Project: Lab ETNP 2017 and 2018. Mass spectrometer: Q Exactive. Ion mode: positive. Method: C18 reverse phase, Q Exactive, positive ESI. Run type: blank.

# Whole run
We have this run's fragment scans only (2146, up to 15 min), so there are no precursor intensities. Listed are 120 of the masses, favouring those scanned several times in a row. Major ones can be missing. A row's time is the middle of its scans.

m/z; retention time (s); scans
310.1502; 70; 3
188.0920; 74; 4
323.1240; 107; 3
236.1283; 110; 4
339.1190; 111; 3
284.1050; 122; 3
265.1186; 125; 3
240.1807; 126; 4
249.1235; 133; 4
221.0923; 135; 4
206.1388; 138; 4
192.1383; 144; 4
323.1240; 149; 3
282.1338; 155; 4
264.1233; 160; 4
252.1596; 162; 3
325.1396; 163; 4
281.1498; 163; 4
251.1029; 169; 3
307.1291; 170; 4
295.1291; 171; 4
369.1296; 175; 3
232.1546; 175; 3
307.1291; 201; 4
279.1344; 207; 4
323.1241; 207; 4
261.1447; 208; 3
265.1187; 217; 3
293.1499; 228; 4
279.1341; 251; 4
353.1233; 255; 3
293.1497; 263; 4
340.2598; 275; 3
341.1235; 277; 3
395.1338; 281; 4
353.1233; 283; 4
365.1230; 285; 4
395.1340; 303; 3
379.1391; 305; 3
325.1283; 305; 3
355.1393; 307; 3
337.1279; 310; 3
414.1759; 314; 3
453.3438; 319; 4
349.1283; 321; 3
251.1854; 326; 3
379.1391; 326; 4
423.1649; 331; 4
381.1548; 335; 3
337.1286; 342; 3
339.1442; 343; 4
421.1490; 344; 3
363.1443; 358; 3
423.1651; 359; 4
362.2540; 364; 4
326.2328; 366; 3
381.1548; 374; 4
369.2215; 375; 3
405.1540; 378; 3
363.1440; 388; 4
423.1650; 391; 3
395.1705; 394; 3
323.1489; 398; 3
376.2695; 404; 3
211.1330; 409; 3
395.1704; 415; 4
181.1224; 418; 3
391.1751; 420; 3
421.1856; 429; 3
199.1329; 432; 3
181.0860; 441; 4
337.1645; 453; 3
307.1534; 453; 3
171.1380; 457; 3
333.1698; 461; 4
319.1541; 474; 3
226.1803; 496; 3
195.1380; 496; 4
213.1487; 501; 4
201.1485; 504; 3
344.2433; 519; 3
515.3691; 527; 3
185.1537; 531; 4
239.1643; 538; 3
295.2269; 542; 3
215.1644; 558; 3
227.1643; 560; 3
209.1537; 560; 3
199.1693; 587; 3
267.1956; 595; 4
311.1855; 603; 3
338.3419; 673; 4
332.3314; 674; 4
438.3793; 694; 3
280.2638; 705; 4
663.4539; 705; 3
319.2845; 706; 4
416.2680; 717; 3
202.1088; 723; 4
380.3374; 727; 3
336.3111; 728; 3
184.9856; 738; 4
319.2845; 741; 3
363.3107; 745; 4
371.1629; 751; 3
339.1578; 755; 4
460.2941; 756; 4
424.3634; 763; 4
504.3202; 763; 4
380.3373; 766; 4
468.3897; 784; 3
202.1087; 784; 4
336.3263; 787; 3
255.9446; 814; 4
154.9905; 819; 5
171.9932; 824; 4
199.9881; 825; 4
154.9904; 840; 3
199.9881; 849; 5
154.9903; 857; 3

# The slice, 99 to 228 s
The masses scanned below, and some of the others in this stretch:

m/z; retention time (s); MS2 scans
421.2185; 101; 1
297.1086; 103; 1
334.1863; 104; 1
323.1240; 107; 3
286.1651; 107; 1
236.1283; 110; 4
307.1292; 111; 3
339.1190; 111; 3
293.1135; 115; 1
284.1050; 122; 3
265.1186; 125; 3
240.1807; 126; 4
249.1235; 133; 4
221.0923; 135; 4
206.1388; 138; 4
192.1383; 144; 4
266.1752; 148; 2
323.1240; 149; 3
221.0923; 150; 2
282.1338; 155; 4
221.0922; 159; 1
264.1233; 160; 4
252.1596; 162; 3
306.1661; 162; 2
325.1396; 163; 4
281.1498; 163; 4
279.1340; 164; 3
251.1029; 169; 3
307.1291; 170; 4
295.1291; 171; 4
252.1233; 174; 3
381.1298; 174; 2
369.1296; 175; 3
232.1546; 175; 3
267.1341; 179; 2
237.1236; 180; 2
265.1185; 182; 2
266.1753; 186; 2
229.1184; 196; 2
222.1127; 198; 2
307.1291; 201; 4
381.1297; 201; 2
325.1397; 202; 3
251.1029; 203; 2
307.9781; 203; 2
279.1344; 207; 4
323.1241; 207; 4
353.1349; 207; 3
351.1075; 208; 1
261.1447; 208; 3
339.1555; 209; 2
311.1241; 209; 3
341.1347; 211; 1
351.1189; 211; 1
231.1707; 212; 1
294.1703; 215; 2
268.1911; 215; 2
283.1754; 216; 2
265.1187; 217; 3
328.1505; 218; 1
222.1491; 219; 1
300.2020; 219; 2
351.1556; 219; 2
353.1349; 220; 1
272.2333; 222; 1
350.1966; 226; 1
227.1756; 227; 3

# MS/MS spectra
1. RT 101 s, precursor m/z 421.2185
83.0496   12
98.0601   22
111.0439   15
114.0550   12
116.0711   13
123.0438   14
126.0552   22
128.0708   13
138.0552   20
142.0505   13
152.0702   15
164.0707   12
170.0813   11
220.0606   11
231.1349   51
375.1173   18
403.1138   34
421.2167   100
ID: Low-mass fragments fit 170.0813 C8H12NO3+, 138.0552 C7H8NO2+, 128.0708 C6H10NO2+, 126.0552 C6H8NO2+, 123.0438 C7H7O2+, 116.0711 C5H10NO2+, 114.0550 C5H8NO2+, 111.0439 C6H7O2+, 98.0601 C5H8NO+, 83.0496 C5H7O+. Formula: undetermined. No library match.

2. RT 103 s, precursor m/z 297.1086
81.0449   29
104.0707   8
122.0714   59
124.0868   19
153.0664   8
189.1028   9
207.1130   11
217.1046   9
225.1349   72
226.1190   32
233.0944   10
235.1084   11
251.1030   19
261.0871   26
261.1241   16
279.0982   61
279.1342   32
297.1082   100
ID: The ion is C13H17N2O6+.

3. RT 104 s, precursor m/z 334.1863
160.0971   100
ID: Ion formula probably C15H28NO7+. Another ion of the same compound would help confirm this. Estimated probability 0.72.
Fragment ions: 160.0971 C7H14NO3+ (loss of C8H14O4)

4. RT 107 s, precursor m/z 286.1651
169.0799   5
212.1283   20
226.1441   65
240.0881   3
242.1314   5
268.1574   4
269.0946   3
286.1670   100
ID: Mass differences fit C2H4O2 to 226.1441. Candidate ion formulas, none certain: C14H24NO5+ 0.77. The first would be C14H23NO5 as [M+H]+. Assuming C14H24NO5+: fragment formulas: 226.1441 C12H20NO3+, 212.1283 C11H18NO3+. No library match.

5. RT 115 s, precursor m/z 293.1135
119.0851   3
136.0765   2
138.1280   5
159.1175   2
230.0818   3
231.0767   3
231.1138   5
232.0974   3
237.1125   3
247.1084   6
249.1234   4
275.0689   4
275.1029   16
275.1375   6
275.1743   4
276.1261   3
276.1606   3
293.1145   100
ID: Likely formula C14H16N2O5 ([M+H]+, ion C14H17N2O5+). Estimated probability 0.80.
Fragment ions: 119.0851 C9H11+ (loss of C5H6N2O5); 136.0765 C8H10NO+ (loss of C6H7NO4); 159.1175 C12H15+ (loss of C2H2N2O5); 230.0818 C13H12NO3+ (loss of CH5NO2); 231.0767 C12H11N2O3+ (loss of C2H6O2); 231.1138 C13H15N2O2+ (loss of CH2O3); 232.0974 C13H14NO3+ (loss of CH3NO2); 237.1125 C13H17O4+ (loss of CN2O); 247.1084 C13H15N2O3+ (loss of CH2O2); 249.1234 C13H17N2O3+ (loss of CO2); 275.1029 C14H15N2O4+ (loss of H2O); 293.1145 C14H17N2O5+ precursor

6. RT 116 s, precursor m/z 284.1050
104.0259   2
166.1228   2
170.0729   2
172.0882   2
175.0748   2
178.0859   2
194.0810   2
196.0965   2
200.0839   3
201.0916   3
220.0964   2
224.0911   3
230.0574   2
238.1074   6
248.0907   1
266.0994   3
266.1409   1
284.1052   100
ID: Probably not a sample metabolite as such: calcium adduct ion, CaC11H20N2O4+. Estimated probability 0.59.

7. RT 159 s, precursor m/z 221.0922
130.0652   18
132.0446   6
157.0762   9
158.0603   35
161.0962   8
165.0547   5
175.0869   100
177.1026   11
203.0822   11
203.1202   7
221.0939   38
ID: [M+H]+ of C11H12N2O3; best candidate, uncertain: Oxindolylalanine, NC(CC1C(=O)Nc2ccccc21)C(=O)O. Estimated probability 0.62.
Fragment ions: 130.0652 C9H8N+ (loss of C2H5NO3); 132.0446 C8H6NO+ (loss of C3H7NO2); 157.0762 C10H9N2+ (loss of CH2O2 + H2O); 158.0603 C10H8NO+ (loss of CH5NO2); 165.0547 C9H9O3+ (loss of C2H4N2); 175.0869 C10H11N2O+ (loss of CH2O2); 177.1026 C10H13N2O+ (loss of CO2); 203.0822 C11H11N2O2+ (loss of H2O); 221.0939 C11H13N2O3+ precursor
Chance of each structure for C11H12N2O3 [M+H]+: Oxindolylalanine, NC(CC1C(=O)Nc2ccccc21)C(=O)O 62%; O=C(O)C1CC2c3ccccc3NOC2N1 4%; 2-(3-amino-2-oxo-3,4-dihydro-1H-quinolin-4-yl)acetic acid, NC1C(=O)Nc2ccccc2C1CC(=O)O 4%; O=C(O)C1CC2(O)c3ccccc3NC2N1 3%; something else 27%

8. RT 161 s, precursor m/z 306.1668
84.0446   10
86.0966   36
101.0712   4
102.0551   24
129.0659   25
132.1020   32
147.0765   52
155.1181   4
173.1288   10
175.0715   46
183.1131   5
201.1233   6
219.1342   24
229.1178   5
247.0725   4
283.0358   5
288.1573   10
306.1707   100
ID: Mass differences fit H2O to 288.1573. Candidate ion formulas, none certain: C12H24N3O6+ 0.52. The first would be C12H23N3O6 as [M+H]+. Assuming C12H24N3O6+: peaks explained: 229.1178 C10H17N2O4+, 219.1342 C9H19N2O4+, 201.1233 C9H17N2O3+, 183.1131 C9H15N2O2+, 175.0715 C6H11N2O4+, 173.1288 C8H17N2O2+, 155.1181 C8H15N2O+, 147.0765 C5H11N2O3+, 132.1020 C6H14NO2+, 129.0659 C5H9N2O2+, 102.0551 C4H8NO2+, 101.0712 C4H9N2O+, 86.0966 C5H12N+, 84.0446 C4H6NO+. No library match.

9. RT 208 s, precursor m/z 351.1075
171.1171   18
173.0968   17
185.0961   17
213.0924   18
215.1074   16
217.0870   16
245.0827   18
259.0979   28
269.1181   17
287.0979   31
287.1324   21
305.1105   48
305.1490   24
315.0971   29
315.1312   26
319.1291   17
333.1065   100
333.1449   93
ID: Probably not a sample metabolite as such: calcium adduct ion, CaC12H22N3O5Na+. Estimated probability 0.54.

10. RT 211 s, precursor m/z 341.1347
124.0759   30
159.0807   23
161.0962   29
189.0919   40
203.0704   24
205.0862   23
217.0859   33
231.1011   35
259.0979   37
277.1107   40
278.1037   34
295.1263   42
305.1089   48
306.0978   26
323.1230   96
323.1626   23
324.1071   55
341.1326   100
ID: Mass differences fit NH3 to 324.1071, H2O + NH3 to 306.0978. Low-mass fragments fit 124.0759 C7H10NO+. Formula: undetermined. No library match.

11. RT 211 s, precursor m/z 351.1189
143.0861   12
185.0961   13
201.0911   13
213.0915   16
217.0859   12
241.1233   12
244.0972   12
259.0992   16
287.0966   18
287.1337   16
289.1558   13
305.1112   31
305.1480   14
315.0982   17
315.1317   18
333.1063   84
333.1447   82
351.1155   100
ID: Mass differences fit 2 H2O to 315.0982. Low-mass fragments fit 143.0861 C11H11+. Formula: undetermined. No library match.

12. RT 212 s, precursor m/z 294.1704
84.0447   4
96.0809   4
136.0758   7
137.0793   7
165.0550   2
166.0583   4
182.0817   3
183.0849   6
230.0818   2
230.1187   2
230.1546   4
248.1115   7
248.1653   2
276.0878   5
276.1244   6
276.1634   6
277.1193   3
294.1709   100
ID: Ion formula probably C16H24NO4+.

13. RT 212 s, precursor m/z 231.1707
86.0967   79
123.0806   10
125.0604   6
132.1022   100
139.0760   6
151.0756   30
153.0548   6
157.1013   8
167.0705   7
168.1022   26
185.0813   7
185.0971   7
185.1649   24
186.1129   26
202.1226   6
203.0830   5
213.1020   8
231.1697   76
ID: Likely formula C11H22N2O3 ([M+H]+, ion C11H23N2O3+). This scan alone may not settle the call. Estimated probability 0.77.
Fragment ions: 86.0967 C5H12N+ (loss of C6H11NO3); 123.0806 C8H11O+; 125.0604 C7H9O2+; 132.1022 C6H14NO2+ (loss of C5H9NO); 139.0760 C8H11O2+; 168.1022 C9H14NO2+; 185.1649 C10H21N2O+ (loss of CH2O2); 186.1129 C9H16NO3+ (loss of C2H7N); 231.1697 C11H23N2O3+ precursor

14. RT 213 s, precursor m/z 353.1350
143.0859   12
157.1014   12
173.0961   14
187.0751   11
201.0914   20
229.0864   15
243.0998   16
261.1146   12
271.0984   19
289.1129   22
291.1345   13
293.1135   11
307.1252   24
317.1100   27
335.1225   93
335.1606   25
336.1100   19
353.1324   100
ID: Mass differences fit C2H4O2 to 293.1135. Low-mass fragments fit 157.1014 C12H13+, 143.0859 C11H11+. Formula: undetermined. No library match.

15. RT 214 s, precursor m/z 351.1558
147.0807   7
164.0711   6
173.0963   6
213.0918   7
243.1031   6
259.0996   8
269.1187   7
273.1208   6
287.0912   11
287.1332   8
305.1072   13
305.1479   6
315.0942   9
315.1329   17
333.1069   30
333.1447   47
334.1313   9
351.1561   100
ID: Ion formula probably C17H23N2O6+. This scan alone may not settle the call. Estimated probability 0.78.
Fragment ions: 147.0807 C10H11O+; 164.0711 C9H10NO2+ (loss of C8H13NO4); 173.0963 C12H13O+ (loss of C5H10N2O5); 213.0918 C14H13O2+ (loss of C3H10N2O4); 273.1208 C12H19NO6+•; 287.0912 C16H15O5+; 333.1447 C17H21N2O5+ (loss of H2O); 351.1561 C17H23N2O6+ precursor
Chance of each structure for C17H22N2O6 [M+H]+: NC1C2C(CC(=O)O)OCC=C3CN4CCC1(C(=O)C(=O)O)C4CC32 15%; something else 85%

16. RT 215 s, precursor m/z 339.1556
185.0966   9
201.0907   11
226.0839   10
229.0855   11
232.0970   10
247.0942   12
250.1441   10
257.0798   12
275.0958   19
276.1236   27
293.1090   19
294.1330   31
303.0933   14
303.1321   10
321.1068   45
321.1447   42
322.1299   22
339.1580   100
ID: Mass differences fit NH3 to 322.1299, H2O to 321.1447. Formula: undetermined. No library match.

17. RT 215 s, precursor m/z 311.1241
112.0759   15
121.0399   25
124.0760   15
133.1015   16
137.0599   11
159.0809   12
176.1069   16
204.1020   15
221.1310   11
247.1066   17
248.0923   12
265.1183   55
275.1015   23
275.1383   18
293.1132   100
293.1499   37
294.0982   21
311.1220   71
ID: Mass differences fit NH3 to 294.0982, H2O to 293.1132, CH2O2 to 265.1183. Low-mass fragments fit 137.0599 C8H9O2+, 133.1015 C10H13+, 124.0760 C7H10NO+, 112.0759 C6H10NO+. Formula: undetermined. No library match.

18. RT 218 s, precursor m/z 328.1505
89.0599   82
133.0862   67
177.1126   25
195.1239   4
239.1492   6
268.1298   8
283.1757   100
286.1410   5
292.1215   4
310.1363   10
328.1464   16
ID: Ion formula probably C14H22N3O6+. Another ion of the same compound would help confirm this. Estimated probability 0.90.
Fragment ions: 89.0599 C4H9O2+; 133.0862 C6H13O3+ (loss of C8H9N3O3); 177.1126 C8H17O4+ (loss of C6H5N3O2); 195.1239 C8H19O5+ (loss of C6H3N3O); 268.1298 C12H18N3O4+ (loss of C2H4O2)

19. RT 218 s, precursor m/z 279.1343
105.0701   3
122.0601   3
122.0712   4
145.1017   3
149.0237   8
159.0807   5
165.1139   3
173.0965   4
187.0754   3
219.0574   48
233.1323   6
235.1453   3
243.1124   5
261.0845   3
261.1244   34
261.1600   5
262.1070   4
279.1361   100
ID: Mass differences fit H2O to 261.1244, 2 H2O to 243.1124. Low-mass fragments fit 145.1017 C11H13+, 122.0712 C6H8N3+, 122.0601 C7H8NO+, 105.0701 C8H9+. Formula: undetermined. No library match.

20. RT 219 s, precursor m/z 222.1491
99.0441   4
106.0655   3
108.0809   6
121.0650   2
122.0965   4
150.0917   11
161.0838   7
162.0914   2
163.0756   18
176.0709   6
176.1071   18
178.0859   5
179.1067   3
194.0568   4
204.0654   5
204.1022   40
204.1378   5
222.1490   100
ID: The ion is C13H20NO2+. Estimated probability 0.99.
Fragment ions: 99.0441 C5H7O2+ (loss of C8H13N); 106.0655 C7H8N+ (loss of C6H12O2); 108.0809 C7H10N+ (loss of C6H10O2); 121.0650 C8H9O+ (loss of C5H11NO); 122.0965 C8H12N+ (loss of C5H8O2); 150.0917 C9H12NO+ (loss of C4H8O); 161.0838 C10H11NO+•; 162.0914 C10H12NO+ (loss of C3H8O); 163.0756 C10H11O2+ (loss of C3H9N); 176.1071 C11H14NO+ (loss of C2H6O); 178.0859 C10H12NO2+ (loss of C3H8); 179.1067 C11H15O2+ (loss of C2H5N); 204.1378 C13H18NO+ (loss of H2O); 222.1490 C13H20NO2+ precursor

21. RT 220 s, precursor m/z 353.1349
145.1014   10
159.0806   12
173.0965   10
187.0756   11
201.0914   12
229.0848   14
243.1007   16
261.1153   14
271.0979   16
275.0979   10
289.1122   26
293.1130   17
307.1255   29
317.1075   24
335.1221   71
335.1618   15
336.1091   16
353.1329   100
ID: Ion formula probably C16H21N2O7+.

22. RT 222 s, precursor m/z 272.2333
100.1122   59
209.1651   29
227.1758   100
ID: Mass differences fit C2H7N to 227.1758. Candidate ion formulas, none certain: C14H30N3O2+ 0.86. The first would be C14H29N3O2 as [M+H]+. Assuming C14H30N3O2+: peaks explained: 227.1758 C12H23N2O2+, 209.1651 C12H21N2O+, 100.1122 C6H14N+. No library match.

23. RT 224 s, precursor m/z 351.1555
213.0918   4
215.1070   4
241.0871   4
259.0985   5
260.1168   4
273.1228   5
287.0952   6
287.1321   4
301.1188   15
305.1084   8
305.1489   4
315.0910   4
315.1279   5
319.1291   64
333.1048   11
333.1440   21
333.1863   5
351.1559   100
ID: Ion formula probably C17H23N2O6+. Estimated probability 0.85.
Fragment ions: 213.0918 C14H13O2+ (loss of C3H10N2O4); 215.1070 C14H15O2+ (loss of C3H8N2O4); 241.0871 C15H13O3+; 273.1228 C15H17N2O3+ (loss of C2H6O3); 301.1188 C16H17N2O4+; 305.1489 C16H21N2O4+ (loss of CH2O2); 319.1291 C16H19N2O5+ (loss of CH4O); 333.1440 C17H21N2O5+ (loss of H2O); 351.1559 C17H23N2O6+ precursor

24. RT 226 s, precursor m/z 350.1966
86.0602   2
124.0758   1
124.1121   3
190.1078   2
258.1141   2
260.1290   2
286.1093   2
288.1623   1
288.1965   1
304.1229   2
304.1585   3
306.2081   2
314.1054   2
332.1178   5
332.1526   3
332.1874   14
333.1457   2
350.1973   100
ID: Ion formula probably C19H28NO5+. Another ion of the same compound would help confirm this.

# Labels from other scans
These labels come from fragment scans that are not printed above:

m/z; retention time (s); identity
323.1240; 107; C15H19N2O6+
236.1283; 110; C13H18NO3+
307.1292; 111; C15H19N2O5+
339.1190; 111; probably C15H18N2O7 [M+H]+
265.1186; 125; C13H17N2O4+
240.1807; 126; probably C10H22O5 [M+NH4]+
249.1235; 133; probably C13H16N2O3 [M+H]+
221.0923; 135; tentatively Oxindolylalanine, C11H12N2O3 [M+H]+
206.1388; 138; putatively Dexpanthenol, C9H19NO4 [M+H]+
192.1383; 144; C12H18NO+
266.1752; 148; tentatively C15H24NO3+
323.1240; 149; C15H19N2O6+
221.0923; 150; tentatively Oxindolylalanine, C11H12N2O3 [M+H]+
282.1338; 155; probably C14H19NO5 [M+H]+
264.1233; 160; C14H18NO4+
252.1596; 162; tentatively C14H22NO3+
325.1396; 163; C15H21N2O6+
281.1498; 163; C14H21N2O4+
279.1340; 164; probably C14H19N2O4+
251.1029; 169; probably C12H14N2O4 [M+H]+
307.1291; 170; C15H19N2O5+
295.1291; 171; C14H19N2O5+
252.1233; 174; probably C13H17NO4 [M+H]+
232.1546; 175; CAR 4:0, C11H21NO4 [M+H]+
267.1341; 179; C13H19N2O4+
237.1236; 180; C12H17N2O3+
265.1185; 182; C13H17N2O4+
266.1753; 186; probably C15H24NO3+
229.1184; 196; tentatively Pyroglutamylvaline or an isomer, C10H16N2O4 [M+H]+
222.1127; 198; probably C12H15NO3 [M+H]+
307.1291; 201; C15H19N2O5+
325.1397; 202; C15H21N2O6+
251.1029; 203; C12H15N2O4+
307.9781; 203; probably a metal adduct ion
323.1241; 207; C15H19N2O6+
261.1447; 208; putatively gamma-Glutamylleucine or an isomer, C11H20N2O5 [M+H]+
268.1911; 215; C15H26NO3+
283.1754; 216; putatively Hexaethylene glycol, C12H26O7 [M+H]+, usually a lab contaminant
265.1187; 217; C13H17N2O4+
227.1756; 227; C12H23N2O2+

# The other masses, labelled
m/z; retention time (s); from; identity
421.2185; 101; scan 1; unknown
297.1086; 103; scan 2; probably C13H17N2O6+
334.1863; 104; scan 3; tentatively C15H28NO7+
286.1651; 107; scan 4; unknown
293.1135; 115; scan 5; probably C14H16N2O5 [M+H]+
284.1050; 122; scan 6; probably a calcium adduct ion
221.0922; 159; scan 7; tentatively Oxindolylalanine, C11H12N2O3 [M+H]+
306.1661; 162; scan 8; unknown
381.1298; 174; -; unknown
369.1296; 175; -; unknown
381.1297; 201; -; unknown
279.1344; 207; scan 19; unknown
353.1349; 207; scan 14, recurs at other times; unknown (perhaps background, or a peak's tail)
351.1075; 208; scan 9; probably a calcium adduct ion
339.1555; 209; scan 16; unknown
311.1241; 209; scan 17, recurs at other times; unknown (perhaps background, or a peak's tail)
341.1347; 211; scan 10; unknown
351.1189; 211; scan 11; unknown
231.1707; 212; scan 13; probably C11H22N2O3 [M+H]+
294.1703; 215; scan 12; tentatively C16H24NO4+
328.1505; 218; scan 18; tentatively C14H22N3O6+
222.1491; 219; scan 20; C13H20NO2+
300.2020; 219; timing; probably [M+NH4]+ of the molecule that gives 283.1754 (putatively Hexaethylene glycol), usually a lab contaminant
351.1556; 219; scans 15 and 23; tentatively C17H23N2O6+
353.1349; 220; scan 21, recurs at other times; tentatively C16H21N2O7+ (perhaps background, or a peak's tail)
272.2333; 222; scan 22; unknown
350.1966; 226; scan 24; tentatively C19H28NO5+

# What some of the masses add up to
- At 216 s, 2 masses probably come from one molecule, putatively Hexaethylene glycol (C12H26O7), usually a lab contaminant: 283.1754 [M+H]+ and 300.2020 [M+NH4]+.